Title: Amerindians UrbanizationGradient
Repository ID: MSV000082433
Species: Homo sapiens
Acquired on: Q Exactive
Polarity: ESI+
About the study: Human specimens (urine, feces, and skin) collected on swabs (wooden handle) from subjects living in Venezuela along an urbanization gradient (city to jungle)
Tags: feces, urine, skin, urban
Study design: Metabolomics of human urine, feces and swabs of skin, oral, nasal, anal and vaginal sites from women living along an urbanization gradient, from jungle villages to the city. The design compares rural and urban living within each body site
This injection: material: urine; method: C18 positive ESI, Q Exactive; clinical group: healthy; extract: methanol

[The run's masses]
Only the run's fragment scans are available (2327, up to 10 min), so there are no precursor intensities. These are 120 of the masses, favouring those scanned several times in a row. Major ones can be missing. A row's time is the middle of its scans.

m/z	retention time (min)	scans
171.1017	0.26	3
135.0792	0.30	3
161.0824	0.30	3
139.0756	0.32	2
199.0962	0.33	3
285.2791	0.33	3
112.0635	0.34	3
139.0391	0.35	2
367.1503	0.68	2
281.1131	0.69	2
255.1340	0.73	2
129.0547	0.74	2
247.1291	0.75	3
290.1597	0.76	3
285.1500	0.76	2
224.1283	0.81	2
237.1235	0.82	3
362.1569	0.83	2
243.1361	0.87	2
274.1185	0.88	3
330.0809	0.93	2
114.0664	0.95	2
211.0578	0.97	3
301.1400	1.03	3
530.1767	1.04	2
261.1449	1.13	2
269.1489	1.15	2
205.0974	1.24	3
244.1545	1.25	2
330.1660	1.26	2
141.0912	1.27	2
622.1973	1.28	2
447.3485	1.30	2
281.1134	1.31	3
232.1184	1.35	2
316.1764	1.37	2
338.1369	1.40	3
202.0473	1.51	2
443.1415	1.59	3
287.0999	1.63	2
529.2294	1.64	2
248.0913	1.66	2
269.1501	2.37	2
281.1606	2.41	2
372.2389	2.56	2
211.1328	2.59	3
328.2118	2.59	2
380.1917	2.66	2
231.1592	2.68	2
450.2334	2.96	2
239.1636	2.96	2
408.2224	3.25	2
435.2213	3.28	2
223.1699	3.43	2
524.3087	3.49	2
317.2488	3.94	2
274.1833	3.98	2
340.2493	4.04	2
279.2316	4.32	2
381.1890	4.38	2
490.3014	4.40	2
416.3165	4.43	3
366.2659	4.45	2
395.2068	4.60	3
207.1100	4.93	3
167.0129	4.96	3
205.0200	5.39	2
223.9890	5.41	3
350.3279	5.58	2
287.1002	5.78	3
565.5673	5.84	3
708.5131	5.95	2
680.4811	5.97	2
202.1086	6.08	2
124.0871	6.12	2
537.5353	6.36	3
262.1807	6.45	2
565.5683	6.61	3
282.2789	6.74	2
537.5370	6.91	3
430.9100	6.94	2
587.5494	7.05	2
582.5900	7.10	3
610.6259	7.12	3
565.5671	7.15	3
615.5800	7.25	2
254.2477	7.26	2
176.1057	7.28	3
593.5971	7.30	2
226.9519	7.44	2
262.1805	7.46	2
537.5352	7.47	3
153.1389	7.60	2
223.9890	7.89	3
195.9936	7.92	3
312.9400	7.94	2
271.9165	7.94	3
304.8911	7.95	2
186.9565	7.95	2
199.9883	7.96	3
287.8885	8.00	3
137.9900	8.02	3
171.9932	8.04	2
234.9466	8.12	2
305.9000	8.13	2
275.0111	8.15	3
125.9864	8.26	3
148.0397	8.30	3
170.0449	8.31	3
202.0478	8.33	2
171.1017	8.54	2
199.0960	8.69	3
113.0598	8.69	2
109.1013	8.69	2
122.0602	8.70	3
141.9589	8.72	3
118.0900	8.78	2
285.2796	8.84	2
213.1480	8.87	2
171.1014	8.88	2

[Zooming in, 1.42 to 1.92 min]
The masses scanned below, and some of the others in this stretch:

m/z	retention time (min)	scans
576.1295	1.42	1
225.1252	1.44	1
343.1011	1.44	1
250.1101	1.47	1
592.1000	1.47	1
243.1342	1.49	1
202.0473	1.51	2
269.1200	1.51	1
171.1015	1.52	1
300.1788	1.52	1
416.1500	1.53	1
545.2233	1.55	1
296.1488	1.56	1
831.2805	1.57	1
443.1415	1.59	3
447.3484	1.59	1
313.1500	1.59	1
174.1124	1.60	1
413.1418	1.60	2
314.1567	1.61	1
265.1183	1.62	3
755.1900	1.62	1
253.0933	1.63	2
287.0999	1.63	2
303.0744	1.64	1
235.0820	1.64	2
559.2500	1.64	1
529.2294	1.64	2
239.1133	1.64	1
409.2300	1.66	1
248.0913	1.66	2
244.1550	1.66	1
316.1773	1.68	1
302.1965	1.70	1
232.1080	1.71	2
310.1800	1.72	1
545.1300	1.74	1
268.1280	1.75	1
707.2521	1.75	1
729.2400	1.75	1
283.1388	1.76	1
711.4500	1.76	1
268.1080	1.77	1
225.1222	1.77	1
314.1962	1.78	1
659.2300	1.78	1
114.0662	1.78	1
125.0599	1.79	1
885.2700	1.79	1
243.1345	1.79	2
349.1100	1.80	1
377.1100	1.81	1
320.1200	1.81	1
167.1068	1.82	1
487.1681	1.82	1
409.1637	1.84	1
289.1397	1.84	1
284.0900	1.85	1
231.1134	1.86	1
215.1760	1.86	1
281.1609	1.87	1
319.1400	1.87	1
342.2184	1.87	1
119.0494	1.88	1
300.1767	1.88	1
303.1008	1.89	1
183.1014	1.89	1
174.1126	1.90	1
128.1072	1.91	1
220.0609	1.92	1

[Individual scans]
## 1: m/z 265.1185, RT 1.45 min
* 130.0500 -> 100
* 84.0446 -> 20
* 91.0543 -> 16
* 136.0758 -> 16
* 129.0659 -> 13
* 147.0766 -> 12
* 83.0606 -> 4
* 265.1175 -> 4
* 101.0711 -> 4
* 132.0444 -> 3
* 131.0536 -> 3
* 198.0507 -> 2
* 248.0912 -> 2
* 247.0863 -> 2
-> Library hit: Phenylacetylglutamine; C13H16N2O4; [M+H]+; NC(=O)CCC(NC(=O)Cc1ccccc1)C(=O)O. (Organic acids and derivatives / Carboxylic acids and derivatives).
Assigned peaks: m/z 83.0606 C4H7N2+; m/z 84.0446 C4H6NO+; m/z 91.0543 C7H7+ benzyl/tropylium; m/z 101.0711 C4H9N2O+; m/z 129.0659 C5H9N2O2+; m/z 130.0500 C5H8NO3+ (piece *C(CCC(N)=O)C(=O)O); m/z 136.0758 C8H10NO+ (piece *NC(=O)Cc1ccccc1); m/z 147.0766 C5H11N2O3+ (piece *NC(CCC(N)=O)C(=O)O); m/z 248.0912 C13H14NO4+ (loss of NH3); m/z 265.1175 precursor

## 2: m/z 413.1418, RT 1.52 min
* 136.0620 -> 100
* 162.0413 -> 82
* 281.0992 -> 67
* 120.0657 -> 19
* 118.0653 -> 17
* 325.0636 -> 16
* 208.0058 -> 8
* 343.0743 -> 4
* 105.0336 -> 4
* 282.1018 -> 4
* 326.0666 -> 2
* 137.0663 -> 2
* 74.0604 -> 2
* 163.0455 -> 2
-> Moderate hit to N6-Threonylcarbamoyladenosine, CC(O)C(NC(=O)Nc1ncnc2c1ncn2C1OC(CO)C(O)C1O)C(=O)O; C15H20N6O8 as [M+H]+. The formula is firmer than the structure.
Assigned peaks: m/z 74.0604 C3H8NO+; m/z 120.0657 C4H10NO3+; m/z 136.0620 C5H6N5+; m/z 162.0413 C6H4N5O+; m/z 281.0992 C10H13N6O4+

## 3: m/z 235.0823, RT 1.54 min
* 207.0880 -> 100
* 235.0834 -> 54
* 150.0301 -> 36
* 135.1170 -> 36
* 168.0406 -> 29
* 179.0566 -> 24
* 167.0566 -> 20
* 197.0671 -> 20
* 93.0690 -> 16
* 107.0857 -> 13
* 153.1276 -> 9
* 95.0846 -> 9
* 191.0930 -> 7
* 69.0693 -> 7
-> Best ion formula, uncertain: C10H11N4O3+. Confidence 0.52.
Assigned peaks: m/z 107.0857 C8H11+; m/z 150.0301 C6H4N3O2+ (loss of C4H7NO); m/z 167.0566 C6H7N4O2+ (loss of C4H4O); m/z 168.0406 C6H6N3O3+ (loss of C4H5N); m/z 179.0566 C7H7N4O2+ (loss of C3H4O); m/z 191.0930 C9H11N4O+ (loss of CO2); m/z 197.0671 C7H9N4O3+ (loss of C3H2); m/z 207.0880 C9H11N4O2+ (loss of CO); m/z 235.0834 precursor

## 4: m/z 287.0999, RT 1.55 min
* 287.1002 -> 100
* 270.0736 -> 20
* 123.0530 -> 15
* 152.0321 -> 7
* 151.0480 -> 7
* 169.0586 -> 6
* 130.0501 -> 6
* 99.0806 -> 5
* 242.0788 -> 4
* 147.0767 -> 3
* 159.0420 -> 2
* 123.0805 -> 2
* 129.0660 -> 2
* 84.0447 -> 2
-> [M+Na]+ of C13H16N2O4: Phenylacetylglutamine, NC(=O)CCC(NC(=O)Cc1ccccc1)C(=O)O. Confidence 0.91. Likely class: Carboxylic acids and derivatives.
Candidates for C13H16N2O4 [M+Na]+, with the chance of each: 91% Phenylacetylglutamine, NC(=O)CCC(NC(=O)Cc1ccccc1)C(=O)O; 9% something else
Assigned peaks: m/z 84.0447 C4H6NO+; m/z 99.0806 C6H11O+; m/z 123.0530 C4H8N2NaO+; m/z 123.0805 C8H11O+; m/z 129.0660 C5H9N2O2+; m/z 130.0501 C5H8NO3+ (piece *C(CCC(N)=O)C(=O)O); m/z 147.0767 C5H11N2O3+ (piece *NC(CCC(N)=O)C(=O)O); m/z 151.0480 C5H8N2NaO2+; m/z 152.0321 C5H7NNaO3+; m/z 159.0420 C8H8NaO2+; m/z 169.0586 C5H10N2NaO3+; m/z 242.0788 C12H13NNaO3+ (loss of CH3NO); m/z 270.0736 C13H13NNaO4+ (loss of NH3); m/z 287.1002 precursor

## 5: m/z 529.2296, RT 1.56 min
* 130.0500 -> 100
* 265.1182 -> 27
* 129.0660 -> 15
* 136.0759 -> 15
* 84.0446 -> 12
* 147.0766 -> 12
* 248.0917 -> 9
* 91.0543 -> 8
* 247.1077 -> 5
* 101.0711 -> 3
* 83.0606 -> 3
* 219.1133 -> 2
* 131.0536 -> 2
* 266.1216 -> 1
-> Appears at about the same time as scan 4, and together they fit one molecule, C13H16N2O4, as [M+Na]+ there and [2M+H]+ here. That would make the ion C26H33N4O8+.
Assigned peaks: m/z 84.0446 C4H6NO+; m/z 91.0543 C7H7+; m/z 129.0660 C5H9N2O2+; m/z 130.0500 C5H8NO3+; m/z 136.0759 C8H10NO+; m/z 147.0766 C5H11N2O3+; m/z 247.1077 C13H15N2O3+; m/z 248.0917 C13H14NO4+; m/z 265.1182 C13H17N2O4+

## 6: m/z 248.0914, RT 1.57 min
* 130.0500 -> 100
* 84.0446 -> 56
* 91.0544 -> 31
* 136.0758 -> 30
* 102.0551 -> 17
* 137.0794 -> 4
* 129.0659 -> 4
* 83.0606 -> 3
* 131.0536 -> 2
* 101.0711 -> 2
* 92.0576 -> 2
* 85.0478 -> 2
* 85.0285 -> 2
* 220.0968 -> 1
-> Tentatively N-Phenylacetylglutamic acid, O=C(O)CCC(NC(=O)Cc1ccccc1)C(=O)O or a related isomer (C13H15NO5, [M+H-H2O]+). Confidence 0.63. Likely class: Carboxylic acids and derivatives.
Candidates for C13H15NO5 [M+H-H2O]+, with the chance of each: 45% N-Phenylacetylglutamic acid, O=C(O)CCC(NC(=O)Cc1ccccc1)C(=O)O; 55% something else
Assigned peaks: m/z 84.0446 C4H6NO+; m/z 91.0544 C7H7+; m/z 102.0551 C4H8NO2+; m/z 130.0500 C5H8NO3+; m/z 136.0758 C8H10NO+

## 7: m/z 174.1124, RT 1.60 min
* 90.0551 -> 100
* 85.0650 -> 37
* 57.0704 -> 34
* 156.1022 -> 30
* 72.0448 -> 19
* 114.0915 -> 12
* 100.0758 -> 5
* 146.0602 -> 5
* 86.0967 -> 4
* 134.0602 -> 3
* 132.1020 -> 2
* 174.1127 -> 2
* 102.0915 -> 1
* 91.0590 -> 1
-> Ion C8H16NO3+, likely [M+H]+ of C8H15NO3; structure open. Confidence 1.00. Likely class: Carboxylic acids and derivatives.
Assigned peaks: m/z 57.0704 C4H9+; m/z 72.0448 C3H6NO+; m/z 85.0650 C5H9O+ (loss of C3H7NO2); m/z 90.0551 C3H8NO2+ (loss of C5H8O); m/z 100.0758 C5H10NO+ (loss of C3H6O2); m/z 114.0915 C6H12NO+ (loss of C2H4O2); m/z 156.1022 C8H14NO2+ (loss of H2O); m/z 174.1127 precursor

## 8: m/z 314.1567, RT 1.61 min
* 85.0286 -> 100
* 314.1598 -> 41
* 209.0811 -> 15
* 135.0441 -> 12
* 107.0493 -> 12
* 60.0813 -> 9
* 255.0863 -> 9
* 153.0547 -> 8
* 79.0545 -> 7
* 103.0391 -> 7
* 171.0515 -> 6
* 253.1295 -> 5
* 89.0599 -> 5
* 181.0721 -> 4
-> By mass alone: 103.0391 C4H7O3+, 85.0286 C4H5O2+, 79.0545 C6H7+, 60.0813 C3H10N+. Commonly read as 85.0286 (the acylcarnitine marker), though other structures fit.

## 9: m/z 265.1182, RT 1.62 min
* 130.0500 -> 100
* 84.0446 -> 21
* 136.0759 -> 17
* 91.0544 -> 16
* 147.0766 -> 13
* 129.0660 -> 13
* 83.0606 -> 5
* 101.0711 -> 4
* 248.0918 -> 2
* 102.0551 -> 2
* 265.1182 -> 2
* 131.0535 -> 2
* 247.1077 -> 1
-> C13H16N2O4, seen as [M+H]+. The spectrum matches Phenylacetylglutamine, C(CCC(N)=O)(NC(=O)Cc1ccccc1)C(=O)O (MSI level 2).
Assigned peaks: m/z 83.0606 C4H7N2+; m/z 84.0446 C4H6NO+; m/z 91.0544 C7H7+ benzyl/tropylium; m/z 101.0711 C4H9N2O+; m/z 102.0551 C4H8NO2+; m/z 129.0660 C5H9N2O2+; m/z 130.0500 C5H8NO3+ (piece *C(CCC(N)=O)C(=O)O); m/z 136.0759 C8H10NO+ (piece *NC(=O)Cc1ccccc1); m/z 147.0766 C5H11N2O3+ (piece *NC(CCC(N)=O)C(=O)O); m/z 247.1077 C13H15N2O3+ (loss of H2O); m/z 248.0918 C13H14NO4+ (loss of NH3); m/z 265.1182 precursor

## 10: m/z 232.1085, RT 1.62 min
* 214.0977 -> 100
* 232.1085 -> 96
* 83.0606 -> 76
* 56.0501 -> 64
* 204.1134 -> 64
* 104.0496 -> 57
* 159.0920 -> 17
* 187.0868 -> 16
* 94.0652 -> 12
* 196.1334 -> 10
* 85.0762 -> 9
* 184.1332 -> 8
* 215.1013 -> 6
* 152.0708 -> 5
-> Neutral formula C12H13N3O2 ([M+H]+); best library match 4-Formylaminoantipyrine, SMILES Cc1c(NC=O)c(=O)n(-c2ccccc2)n1C. Compound class: Organoheterocyclic compounds / Azoles.
Assigned peaks: m/z 56.0501 C3H6N+; m/z 83.0606 C4H7N2+; m/z 85.0762 C4H9N2+; m/z 94.0652 C6H8N+; m/z 104.0496 C7H6N+; m/z 159.0920 C10H11N2+ (loss of C2H3NO2); m/z 187.0868 C11H11N2O+ (loss of CH3NO); m/z 204.1134 C11H14N3O+ (loss of CO); m/z 214.0977 C12H12N3O+ (loss of H2O); m/z 232.1085 precursor

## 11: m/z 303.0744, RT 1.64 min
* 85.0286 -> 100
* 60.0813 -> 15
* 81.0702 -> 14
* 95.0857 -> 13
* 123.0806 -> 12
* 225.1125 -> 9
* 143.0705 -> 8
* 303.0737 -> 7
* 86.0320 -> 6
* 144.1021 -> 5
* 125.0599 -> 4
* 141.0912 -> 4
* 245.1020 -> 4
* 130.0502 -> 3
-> Elutes with scan 4, and the two masses fit one molecule, C13H16N2O4, as [M+Na]+ there and [M+K]+ here. [M+K]+ of C13H16N2O4, probably Phenylacetylglutamine, NC(=O)CCC(NC(=O)Cc1ccccc1)C(=O)O. This ion alone may not settle the call. Confidence 0.88.
Assigned peaks: m/z 60.0813 C3H10N+; m/z 81.0702 C6H9+; m/z 85.0286 C4H5O2+; m/z 95.0857 C7H11+; m/z 123.0806 C8H11O+; m/z 125.0599 C7H9O2+; m/z 141.0912 C8H13O2+; m/z 143.0705 C7H11O3+; m/z 144.1021 C7H14NO2+; m/z 303.0737 precursor

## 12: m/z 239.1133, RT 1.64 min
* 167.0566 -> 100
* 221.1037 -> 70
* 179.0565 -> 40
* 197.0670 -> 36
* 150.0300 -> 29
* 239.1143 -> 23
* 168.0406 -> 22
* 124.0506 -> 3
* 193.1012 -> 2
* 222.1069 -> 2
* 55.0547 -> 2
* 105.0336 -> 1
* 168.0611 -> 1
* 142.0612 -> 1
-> Ion C10H15N4O3+, likely [M+H]+ of C10H14N4O3; structure open. Confidence 0.74.
Assigned peaks: m/z 150.0300 C6H4N3O2+ (loss of C4H11NO); m/z 167.0566 C6H7N4O2+ (loss of C4H8O); m/z 168.0406 C6H6N3O3+ (loss of C4H9N); m/z 179.0565 C7H7N4O2+ (loss of C3H8O); m/z 197.0670 C7H9N4O3+ (loss of C3H6); m/z 221.1037 C10H13N4O2+ (loss of H2O); m/z 239.1143 precursor

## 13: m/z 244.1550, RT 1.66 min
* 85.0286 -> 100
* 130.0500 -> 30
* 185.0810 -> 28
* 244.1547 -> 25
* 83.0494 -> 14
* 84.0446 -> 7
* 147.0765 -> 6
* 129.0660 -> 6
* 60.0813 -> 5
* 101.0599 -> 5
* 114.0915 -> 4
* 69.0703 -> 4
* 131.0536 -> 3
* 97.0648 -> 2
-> [M+H]+ of CAR 5:1, C12H21NO4 (rule-based lipid annotation).
Assigned peaks: m/z 60.0813 C3H10N+; m/z 69.0703 C5H9+; m/z 83.0494 C5H7O+; m/z 84.0446 C4H6NO+; m/z 85.0286 C4H5O2+; m/z 101.0599 C5H9O2+; m/z 114.0915 C6H12NO+; m/z 130.0500 C5H8NO3+; m/z 185.0810 C9H13O4+ (loss of C3H9N); m/z 244.1547 precursor

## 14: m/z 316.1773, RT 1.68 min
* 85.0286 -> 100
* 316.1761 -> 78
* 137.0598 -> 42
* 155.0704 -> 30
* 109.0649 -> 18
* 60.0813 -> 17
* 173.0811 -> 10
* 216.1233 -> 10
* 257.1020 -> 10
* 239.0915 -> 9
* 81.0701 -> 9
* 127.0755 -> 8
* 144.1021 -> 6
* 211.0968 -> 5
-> [M+H]+ of CAR 8:2;O2, C15H25NO6 (rule-based lipid annotation).
Assigned peaks: m/z 60.0813 C3H10N+; m/z 81.0701 C6H9+; m/z 85.0286 C4H5O2+; m/z 109.0649 C7H9O+; m/z 127.0755 C7H11O2+; m/z 137.0598 C8H9O2+; m/z 144.1021 C7H14NO2+; m/z 155.0704 C8H11O3+; m/z 173.0811 C8H13O4+; m/z 211.0968 C11H15O4+; m/z 216.1233 C10H18NO4+; m/z 239.0915 C12H15O5+; m/z 257.1020 C12H17O6+ (loss of C3H9N); m/z 316.1761 precursor

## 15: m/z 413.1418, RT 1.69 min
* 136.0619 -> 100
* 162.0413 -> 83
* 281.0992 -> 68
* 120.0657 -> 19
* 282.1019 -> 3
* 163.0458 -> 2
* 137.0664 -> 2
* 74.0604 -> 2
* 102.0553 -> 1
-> N6-Threonylcarbamoyladenosine, C15H20N6O8, [M+H]+, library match (level 2). SMILES CC(O)C(NC(=O)Nc1ncnc2c1ncn2C1OC(CO)C(O)C1O)C(=O)O. (Nucleosides, nucleotides, and analogues > Purine nucleosides).
Assigned peaks: m/z 74.0604 C3H8NO+; m/z 102.0553 C4H8NO2+; m/z 120.0657 C4H10NO3+ (piece *NC(C(=O)O)C(C)O); m/z 136.0619 C5H6N5+ protonated adenine; m/z 162.0413 C6H4N5O+; m/z 281.0992 C10H13N6O4+ (piece *n1cnc2c(NC(=O)NC(C(=O)O)C(C)O)ncnc21)

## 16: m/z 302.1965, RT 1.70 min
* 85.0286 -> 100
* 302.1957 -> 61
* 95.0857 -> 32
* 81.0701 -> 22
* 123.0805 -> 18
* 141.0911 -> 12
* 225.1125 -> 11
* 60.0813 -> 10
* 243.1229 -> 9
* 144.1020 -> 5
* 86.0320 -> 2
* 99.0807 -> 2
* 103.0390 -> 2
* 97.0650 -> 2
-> Level 3: CAR 8:1;O | C15H27NO5 | [M+H]+.
Assigned peaks: m/z 60.0813 C3H10N+; m/z 81.0701 C6H9+; m/z 85.0286 C4H5O2+; m/z 95.0857 C7H11+; m/z 123.0805 C8H11O+; m/z 141.0911 C8H13O2+; m/z 144.1020 C7H14NO2+; m/z 225.1125 C12H17O4+; m/z 243.1229 C12H19O5+ (loss of C3H9N); m/z 302.1957 precursor

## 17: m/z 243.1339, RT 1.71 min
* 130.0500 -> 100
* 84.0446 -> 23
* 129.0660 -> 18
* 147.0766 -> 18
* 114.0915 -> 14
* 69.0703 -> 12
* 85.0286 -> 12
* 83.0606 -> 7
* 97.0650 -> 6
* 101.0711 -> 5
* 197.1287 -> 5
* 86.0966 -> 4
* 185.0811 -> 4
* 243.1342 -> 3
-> Ion C11H19N2O4+, likely [M+H]+ of C11H18N2O4; structure open. Confidence 0.74. Likely class: Carboxylic acids and derivatives.
Assigned peaks: m/z 69.0703 C5H9+; m/z 83.0606 C4H7N2+; m/z 84.0446 C4H6NO+; m/z 85.0286 C4H5O2+; m/z 86.0966 C5H12N+; m/z 97.0650 C6H9O+; m/z 101.0711 C4H9N2O+; m/z 114.0915 C6H12NO+; m/z 129.0660 C5H9N2O2+; m/z 130.0500 C5H8NO3+; m/z 147.0766 C5H11N2O3+ (loss of C6H8O); m/z 197.1287 C10H17N2O2+ (loss of CH2O2); m/z 243.1342 precursor

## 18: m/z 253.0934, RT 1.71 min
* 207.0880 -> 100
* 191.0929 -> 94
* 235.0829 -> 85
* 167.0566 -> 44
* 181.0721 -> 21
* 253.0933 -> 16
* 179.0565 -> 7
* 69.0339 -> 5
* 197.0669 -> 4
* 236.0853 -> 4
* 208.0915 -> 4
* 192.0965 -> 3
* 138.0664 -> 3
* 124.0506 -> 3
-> Ion C10H13N4O4+, likely [M+H]+ of C10H12N4O4; structure open. Confidence 0.98.
Candidates for C10H12N4O4 [M+H]+, with the chance of each: 40% 4-(3-methyl-2,6-dioxo-7H-purin-1-yl)butanoic acid, Cn1c(=O)n(CCCC(=O)O)c(=O)c2[nH]cnc21; 6% Cn1cnc2[nH]c(=O)n(CCCC(=O)O)c(=O)c21 (in silico); 54% something else
Assigned peaks: m/z 69.0339 C4H5O+; m/z 167.0566 C6H7N4O2+ (loss of C4H6O2); m/z 179.0565 C7H7N4O2+ (loss of C3H6O2); m/z 181.0721 C7H9N4O2+ (loss of C3H4O2); m/z 191.0929 C9H11N4O+ (loss of CH2O3); m/z 197.0669 C7H9N4O3+ (loss of C3H4O); m/z 207.0880 C9H11N4O2+ (loss of CH2O2); m/z 235.0829 C10H11N4O3+ (loss of H2O); m/z 253.0933 precursor

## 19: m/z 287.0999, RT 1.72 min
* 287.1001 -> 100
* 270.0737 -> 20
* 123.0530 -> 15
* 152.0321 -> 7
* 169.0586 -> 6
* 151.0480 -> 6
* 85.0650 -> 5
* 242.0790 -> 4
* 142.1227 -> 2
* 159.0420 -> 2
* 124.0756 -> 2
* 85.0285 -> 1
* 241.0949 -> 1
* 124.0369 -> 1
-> Neutral formula C13H16N2O4 ([M+Na]+); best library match Phenylacetylglutamine, SMILES NC(=O)CCC(NC(=O)Cc1ccccc1)C(=O)O. (Organic acids and derivatives / Carboxylic acids and derivatives).
Assigned peaks: m/z 123.0530 C4H8N2NaO+; m/z 151.0480 C5H8N2NaO2+; m/z 152.0321 C5H7NNaO3+; m/z 169.0586 C5H10N2NaO3+; m/z 270.0737 C13H13NNaO4+ (loss of NH3); m/z 287.1001 precursor

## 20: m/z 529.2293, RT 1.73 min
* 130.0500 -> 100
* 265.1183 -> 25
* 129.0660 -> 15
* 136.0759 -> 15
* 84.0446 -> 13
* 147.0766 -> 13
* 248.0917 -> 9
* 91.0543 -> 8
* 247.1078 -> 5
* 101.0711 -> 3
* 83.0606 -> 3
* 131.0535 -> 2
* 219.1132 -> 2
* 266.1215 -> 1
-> Comes out with scan 4, and together they fit one molecule, C13H16N2O4, as [M+Na]+ there and [2M+H]+ here. The ion is then C26H33N4O8+.
Assigned peaks: m/z 84.0446 C4H6NO+; m/z 91.0543 C7H7+; m/z 129.0660 C5H9N2O2+; m/z 130.0500 C5H8NO3+; m/z 136.0759 C8H10NO+; m/z 147.0766 C5H11N2O3+; m/z 247.1078 C13H15N2O3+; m/z 248.0917 C13H14NO4+; m/z 265.1183 C13H17N2O4+

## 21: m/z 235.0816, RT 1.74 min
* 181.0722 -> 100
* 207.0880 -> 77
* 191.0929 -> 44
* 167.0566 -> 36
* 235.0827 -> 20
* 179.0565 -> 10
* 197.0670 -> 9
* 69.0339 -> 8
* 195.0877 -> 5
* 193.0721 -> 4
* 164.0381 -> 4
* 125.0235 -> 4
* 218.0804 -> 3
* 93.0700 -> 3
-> Elutes with scan 18, and the two masses fit one molecule, C10H12N4O4, as [M+H]+ there and [M+H-H2O]+ here. Going by this scan only: Formula candidates: C10H19O2S2+, score 0.12; C10H11N4O3+, score 0.09. Neutral losses: CO to 207.0880, CO2 to 191.0929. By mass alone: 69.0339 C4H5O+.

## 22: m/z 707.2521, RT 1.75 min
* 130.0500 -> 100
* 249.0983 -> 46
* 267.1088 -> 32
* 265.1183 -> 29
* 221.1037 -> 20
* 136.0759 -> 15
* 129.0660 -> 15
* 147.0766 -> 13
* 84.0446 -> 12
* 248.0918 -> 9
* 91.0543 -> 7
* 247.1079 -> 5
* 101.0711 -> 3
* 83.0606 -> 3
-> By mass alone: 147.0766 C5H11N2O3+, 130.0500 C5H8NO3+, 129.0660 C5H9N2O2+, 91.0543 C7H7+, 84.0446 C4H6NO+.

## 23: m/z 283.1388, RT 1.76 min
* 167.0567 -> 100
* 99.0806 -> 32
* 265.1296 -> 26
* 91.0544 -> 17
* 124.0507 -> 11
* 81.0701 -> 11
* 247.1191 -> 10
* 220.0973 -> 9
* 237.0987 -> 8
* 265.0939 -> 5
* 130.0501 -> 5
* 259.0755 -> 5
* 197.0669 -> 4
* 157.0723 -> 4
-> Formula candidates: C12H19N4O4+, score 0.14. By mass alone: 81.0701 C6H9+.

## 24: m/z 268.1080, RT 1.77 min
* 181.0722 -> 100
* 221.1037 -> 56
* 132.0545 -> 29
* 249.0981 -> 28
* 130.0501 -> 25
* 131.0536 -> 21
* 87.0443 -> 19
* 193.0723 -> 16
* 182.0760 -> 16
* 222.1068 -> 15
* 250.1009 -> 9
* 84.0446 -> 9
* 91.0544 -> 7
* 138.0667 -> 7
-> Best ion formula, uncertain: C15H14N3O2+. Much of the strong signal is not assigned to this ion.

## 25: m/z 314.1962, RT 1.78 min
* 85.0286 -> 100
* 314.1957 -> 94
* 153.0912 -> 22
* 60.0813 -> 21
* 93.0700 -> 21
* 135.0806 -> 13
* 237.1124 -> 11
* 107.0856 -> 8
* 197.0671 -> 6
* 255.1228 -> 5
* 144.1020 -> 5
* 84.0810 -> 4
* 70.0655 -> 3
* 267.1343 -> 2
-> [M+H]+ of CAR 9:2;O, C16H27NO5 (rule-based lipid annotation).
Assigned peaks: m/z 60.0813 C3H10N+; m/z 84.0810 C5H10N+; m/z 85.0286 C4H5O2+; m/z 93.0700 C7H9+; m/z 107.0856 C8H11+; m/z 135.0806 C9H11O+; m/z 144.1020 C7H14NO2+; m/z 153.0912 C9H13O2+; m/z 237.1124 C13H17O4+; m/z 255.1228 C13H19O5+ (loss of C3H9N); m/z 314.1957 precursor

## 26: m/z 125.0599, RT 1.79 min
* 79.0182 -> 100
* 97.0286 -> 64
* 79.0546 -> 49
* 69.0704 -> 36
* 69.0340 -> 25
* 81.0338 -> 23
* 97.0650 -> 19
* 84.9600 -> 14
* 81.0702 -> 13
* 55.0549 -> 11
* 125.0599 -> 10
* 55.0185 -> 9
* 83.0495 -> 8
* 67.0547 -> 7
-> Ion C7H9O2+, likely [M+H]+ of C7H8O2; structure open. Confidence 0.73.
Candidates for C7H8O2 [M+H]+, with the chance of each: 6% Gastrodigenin, OCc1ccc(O)cc1; 4% Methylhydroquinone, Cc1cc(O)ccc1O; 4% 3-hydroxybenzyl alcohol, OCc1cccc(O)c1; 86% something else
Assigned peaks: m/z 55.0185 C3H3O+ (loss of C4H6O); m/z 55.0549 C4H7+ (loss of C3H2O2); m/z 67.0547 C5H7+ (loss of C2H2O2); m/z 69.0340 C4H5O+ (loss of C3H4O); m/z 69.0704 C5H9+ (loss of C2O2); m/z 79.0182 C5H3O+ (loss of C2H6O); m/z 79.0546 C6H7+ (loss of CH2O2); m/z 81.0338 C5H5O+ (loss of C2H4O); m/z 81.0702 C6H9+ (loss of CO2); m/z 83.0495 C5H7O+ (loss of C2H2O); m/z 97.0286 C5H5O2+ (loss of C2H4); m/z 97.0650 C6H9O+ (loss of CO); m/z 125.0599 precursor

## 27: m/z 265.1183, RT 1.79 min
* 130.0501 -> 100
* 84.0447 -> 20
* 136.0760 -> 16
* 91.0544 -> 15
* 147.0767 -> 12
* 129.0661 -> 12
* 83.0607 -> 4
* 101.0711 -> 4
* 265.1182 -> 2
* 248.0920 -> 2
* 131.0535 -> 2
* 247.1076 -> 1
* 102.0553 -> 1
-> Neutral formula C13H16N2O4 ([M+H]+); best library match Phenylacetylglutamine, SMILES NC(=O)CCC(NC(=O)Cc1ccccc1)C(=O)O.
Assigned peaks: m/z 83.0607 C4H7N2+; m/z 84.0447 C4H6NO+; m/z 91.0544 C7H7+ benzyl/tropylium; m/z 101.0711 C4H9N2O+; m/z 102.0553 C4H8NO2+; m/z 129.0661 C5H9N2O2+; m/z 130.0501 C5H8NO3+ (piece *C(CCC(N)=O)C(=O)O); m/z 136.0760 C8H10NO+ (piece *NC(=O)Cc1ccccc1); m/z 147.0767 C5H11N2O3+ (piece *NC(CCC(N)=O)C(=O)O); m/z 247.1076 C13H15N2O3+ (loss of H2O); m/z 248.0920 C13H14NO4+ (loss of NH3); m/z 265.1182 precursor

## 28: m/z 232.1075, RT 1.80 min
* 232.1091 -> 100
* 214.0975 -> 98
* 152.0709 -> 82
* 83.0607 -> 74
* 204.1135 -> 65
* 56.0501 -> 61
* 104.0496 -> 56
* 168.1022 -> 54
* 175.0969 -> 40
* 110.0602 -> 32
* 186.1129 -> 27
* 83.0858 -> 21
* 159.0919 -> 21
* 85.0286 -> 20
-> [M+H]+ of C12H13N3O2, probably 4-Formylaminoantipyrine, Cc1c(NC=O)c(=O)n(-c2ccccc2)n1C. Confidence 0.82. Likely class: Azoles.
Candidates for C12H13N3O2 [M+H]+, with the chance of each: 82% 4-Formylaminoantipyrine, Cc1c(NC=O)c(=O)n(-c2ccccc2)n1C; 18% something else
Assigned peaks: m/z 56.0501 C3H6N+; m/z 83.0607 C4H7N2+; m/z 83.0858 C6H11+; m/z 85.0286 C4H5O2+; m/z 104.0496 C7H6N+; m/z 110.0602 C6H8NO+; m/z 152.0709 C8H10NO2+ (loss of C4H4N2); m/z 159.0919 C10H11N2+ (loss of C2H3NO2); m/z 204.1135 C11H14N3O+ (loss of CO); m/z 214.0975 C12H12N3O+ (loss of H2O); m/z 232.1091 precursor

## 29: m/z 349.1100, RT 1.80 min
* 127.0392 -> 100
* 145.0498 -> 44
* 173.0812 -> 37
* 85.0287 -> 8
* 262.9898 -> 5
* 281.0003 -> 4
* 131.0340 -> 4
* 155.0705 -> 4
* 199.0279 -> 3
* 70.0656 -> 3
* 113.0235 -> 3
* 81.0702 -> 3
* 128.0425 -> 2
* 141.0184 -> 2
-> Formula candidates: C18H21O5S+, score 0.16. By mass alone: 85.0287 C4H5O2+.

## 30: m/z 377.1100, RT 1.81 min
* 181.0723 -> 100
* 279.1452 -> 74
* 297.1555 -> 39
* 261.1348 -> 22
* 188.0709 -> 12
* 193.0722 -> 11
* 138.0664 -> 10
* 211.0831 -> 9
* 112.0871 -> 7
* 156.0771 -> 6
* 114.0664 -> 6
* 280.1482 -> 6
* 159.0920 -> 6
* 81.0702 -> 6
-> By mass alone: 159.0920 C10H11N2+, 81.0702 C6H9+.

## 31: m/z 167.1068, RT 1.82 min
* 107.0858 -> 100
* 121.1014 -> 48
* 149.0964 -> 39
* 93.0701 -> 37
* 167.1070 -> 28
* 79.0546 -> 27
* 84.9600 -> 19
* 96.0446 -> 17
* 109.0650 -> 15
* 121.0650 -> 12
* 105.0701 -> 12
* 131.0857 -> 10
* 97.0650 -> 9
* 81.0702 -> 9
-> Ion formula C10H15O2+; adduct and structure open. Confidence 1.00.
Assigned peaks: m/z 79.0546 C6H7+ (loss of C4H8O2); m/z 81.0702 C6H9+ (loss of C4H6O2); m/z 93.0701 C7H9+ (loss of C3H6O2); m/z 97.0650 C6H9O+ (loss of C4H6O); m/z 105.0701 C8H9+ (loss of C2H6O2); m/z 107.0858 C8H11+ (loss of C2H4O2); m/z 109.0650 C7H9O+ (loss of C3H6O); m/z 121.0650 C8H9O+ (loss of C2H6O); m/z 121.1014 C9H13+ (loss of CH2O2); m/z 131.0857 C10H11+ (loss of 2 H2O); m/z 149.0964 C10H13O+ (loss of H2O); m/z 167.1070 precursor

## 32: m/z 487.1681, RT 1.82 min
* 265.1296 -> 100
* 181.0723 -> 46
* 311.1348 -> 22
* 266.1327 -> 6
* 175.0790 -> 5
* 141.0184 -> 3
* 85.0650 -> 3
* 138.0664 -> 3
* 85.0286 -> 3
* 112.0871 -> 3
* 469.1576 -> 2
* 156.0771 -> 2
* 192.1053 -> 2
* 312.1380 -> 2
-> Formula candidates: C20H31N4O6S2+, score 0.12. Neutral losses: C6H8O6 to 311.1348.

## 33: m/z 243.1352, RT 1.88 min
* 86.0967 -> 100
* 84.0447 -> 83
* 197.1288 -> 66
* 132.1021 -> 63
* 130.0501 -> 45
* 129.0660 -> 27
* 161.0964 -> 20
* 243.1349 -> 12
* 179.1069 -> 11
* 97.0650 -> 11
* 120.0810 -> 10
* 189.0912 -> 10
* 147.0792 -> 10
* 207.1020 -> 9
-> Ion formula C11H19N2O4+; adduct and structure open. Confidence 1.00. Likely class: Carboxylic acids and derivatives.
Assigned peaks: m/z 84.0447 C4H6NO+; m/z 86.0967 C5H12N+; m/z 97.0650 C6H9O+; m/z 120.0810 C8H10N+; m/z 129.0660 C5H9N2O2+; m/z 130.0501 C5H8NO3+; m/z 132.1021 C6H14NO2+; m/z 197.1288 C10H17N2O2+ (loss of CH2O2); m/z 243.1349 precursor

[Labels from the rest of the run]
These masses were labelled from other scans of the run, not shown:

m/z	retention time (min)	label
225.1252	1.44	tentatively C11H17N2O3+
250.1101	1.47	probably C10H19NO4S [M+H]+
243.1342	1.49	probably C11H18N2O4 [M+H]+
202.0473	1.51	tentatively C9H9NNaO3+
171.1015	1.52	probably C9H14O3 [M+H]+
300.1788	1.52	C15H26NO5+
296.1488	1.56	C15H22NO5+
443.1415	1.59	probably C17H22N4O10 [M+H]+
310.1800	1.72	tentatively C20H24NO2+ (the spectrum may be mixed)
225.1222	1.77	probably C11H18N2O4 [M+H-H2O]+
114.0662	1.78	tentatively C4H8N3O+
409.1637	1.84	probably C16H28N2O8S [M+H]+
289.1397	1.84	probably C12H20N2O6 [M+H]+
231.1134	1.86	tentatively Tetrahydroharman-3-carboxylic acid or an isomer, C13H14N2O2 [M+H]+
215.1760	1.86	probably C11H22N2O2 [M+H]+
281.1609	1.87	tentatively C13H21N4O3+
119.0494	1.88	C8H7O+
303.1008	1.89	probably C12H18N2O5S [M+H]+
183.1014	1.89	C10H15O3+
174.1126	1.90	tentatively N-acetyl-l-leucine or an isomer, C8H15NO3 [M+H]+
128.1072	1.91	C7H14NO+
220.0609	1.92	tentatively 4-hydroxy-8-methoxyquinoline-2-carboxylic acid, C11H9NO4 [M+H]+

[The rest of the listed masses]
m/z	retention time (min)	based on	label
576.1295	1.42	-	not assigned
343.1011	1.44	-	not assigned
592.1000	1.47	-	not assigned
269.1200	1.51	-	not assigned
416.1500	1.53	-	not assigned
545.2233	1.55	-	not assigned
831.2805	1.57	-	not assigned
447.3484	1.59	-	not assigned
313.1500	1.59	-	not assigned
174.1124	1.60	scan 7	probably C8H15NO3 [M+H]+
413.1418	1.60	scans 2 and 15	putatively N6-Threonylcarbamoyladenosine, C15H20N6O8 [M+H]+
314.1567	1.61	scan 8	not assigned
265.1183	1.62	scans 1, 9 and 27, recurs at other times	putatively Phenylacetylglutamine, C13H16N2O4 [M+H]+ (perhaps background, or a peak's tail)
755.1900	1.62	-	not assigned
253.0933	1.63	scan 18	probably C10H12N4O4 [M+H]+
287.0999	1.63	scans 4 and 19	Phenylacetylglutamine, C13H16N2O4 [M+Na]+
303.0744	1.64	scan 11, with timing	probably [M+K]+ of the molecule that gives 287.0999 (Phenylacetylglutamine)
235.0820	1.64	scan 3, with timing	probably [M+H-H2O]+ of the molecule that gives 253.0933 (C10H12N4O4)
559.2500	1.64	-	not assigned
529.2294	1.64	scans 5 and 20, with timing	probably [2M+H]+ of the molecule that gives 287.0999 (Phenylacetylglutamine)
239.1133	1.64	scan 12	probably C10H14N4O3 [M+H]+
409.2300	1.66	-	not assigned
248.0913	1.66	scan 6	tentatively N-Phenylacetylglutamic acid or an isomer, C13H15NO5 [M+H-H2O]+
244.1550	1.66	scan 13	CAR 5:1, C12H21NO4 [M+H]+
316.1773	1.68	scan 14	CAR 8:2;O2, C15H25NO6 [M+H]+
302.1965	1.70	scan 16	CAR 8:1;O, C15H27NO5 [M+H]+
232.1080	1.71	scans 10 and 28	putatively 4-Formylaminoantipyrine, C12H13N3O2 [M+H]+
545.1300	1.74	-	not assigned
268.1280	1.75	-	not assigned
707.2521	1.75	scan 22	not assigned
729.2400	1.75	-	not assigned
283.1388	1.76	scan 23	not assigned
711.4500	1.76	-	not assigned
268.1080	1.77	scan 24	tentatively C15H14N3O2+ (the spectrum may be mixed)
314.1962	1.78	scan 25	CAR 9:2;O, C16H27NO5 [M+H]+
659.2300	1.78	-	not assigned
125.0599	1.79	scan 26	probably C7H8O2 [M+H]+
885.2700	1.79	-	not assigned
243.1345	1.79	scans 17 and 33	probably C11H18N2O4 [M+H]+
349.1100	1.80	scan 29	not assigned
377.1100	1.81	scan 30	not assigned
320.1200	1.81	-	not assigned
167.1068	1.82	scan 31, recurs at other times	C10H15O2+ (perhaps background, or a peak's tail)
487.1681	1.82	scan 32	not assigned
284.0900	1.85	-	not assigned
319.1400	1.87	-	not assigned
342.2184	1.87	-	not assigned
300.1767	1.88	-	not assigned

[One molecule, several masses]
- At 1.63 min, 2 masses probably come from one molecule, C10H12N4O4: 253.0933 [M+H]+ and 235.0820 [M+H-H2O]+.
- At 1.63 min, 3 masses probably come from one molecule, Phenylacetylglutamine (C13H16N2O4): 287.0999 [M+Na]+, 303.0744 [M+K]+ and 529.2294 [2M+H]+.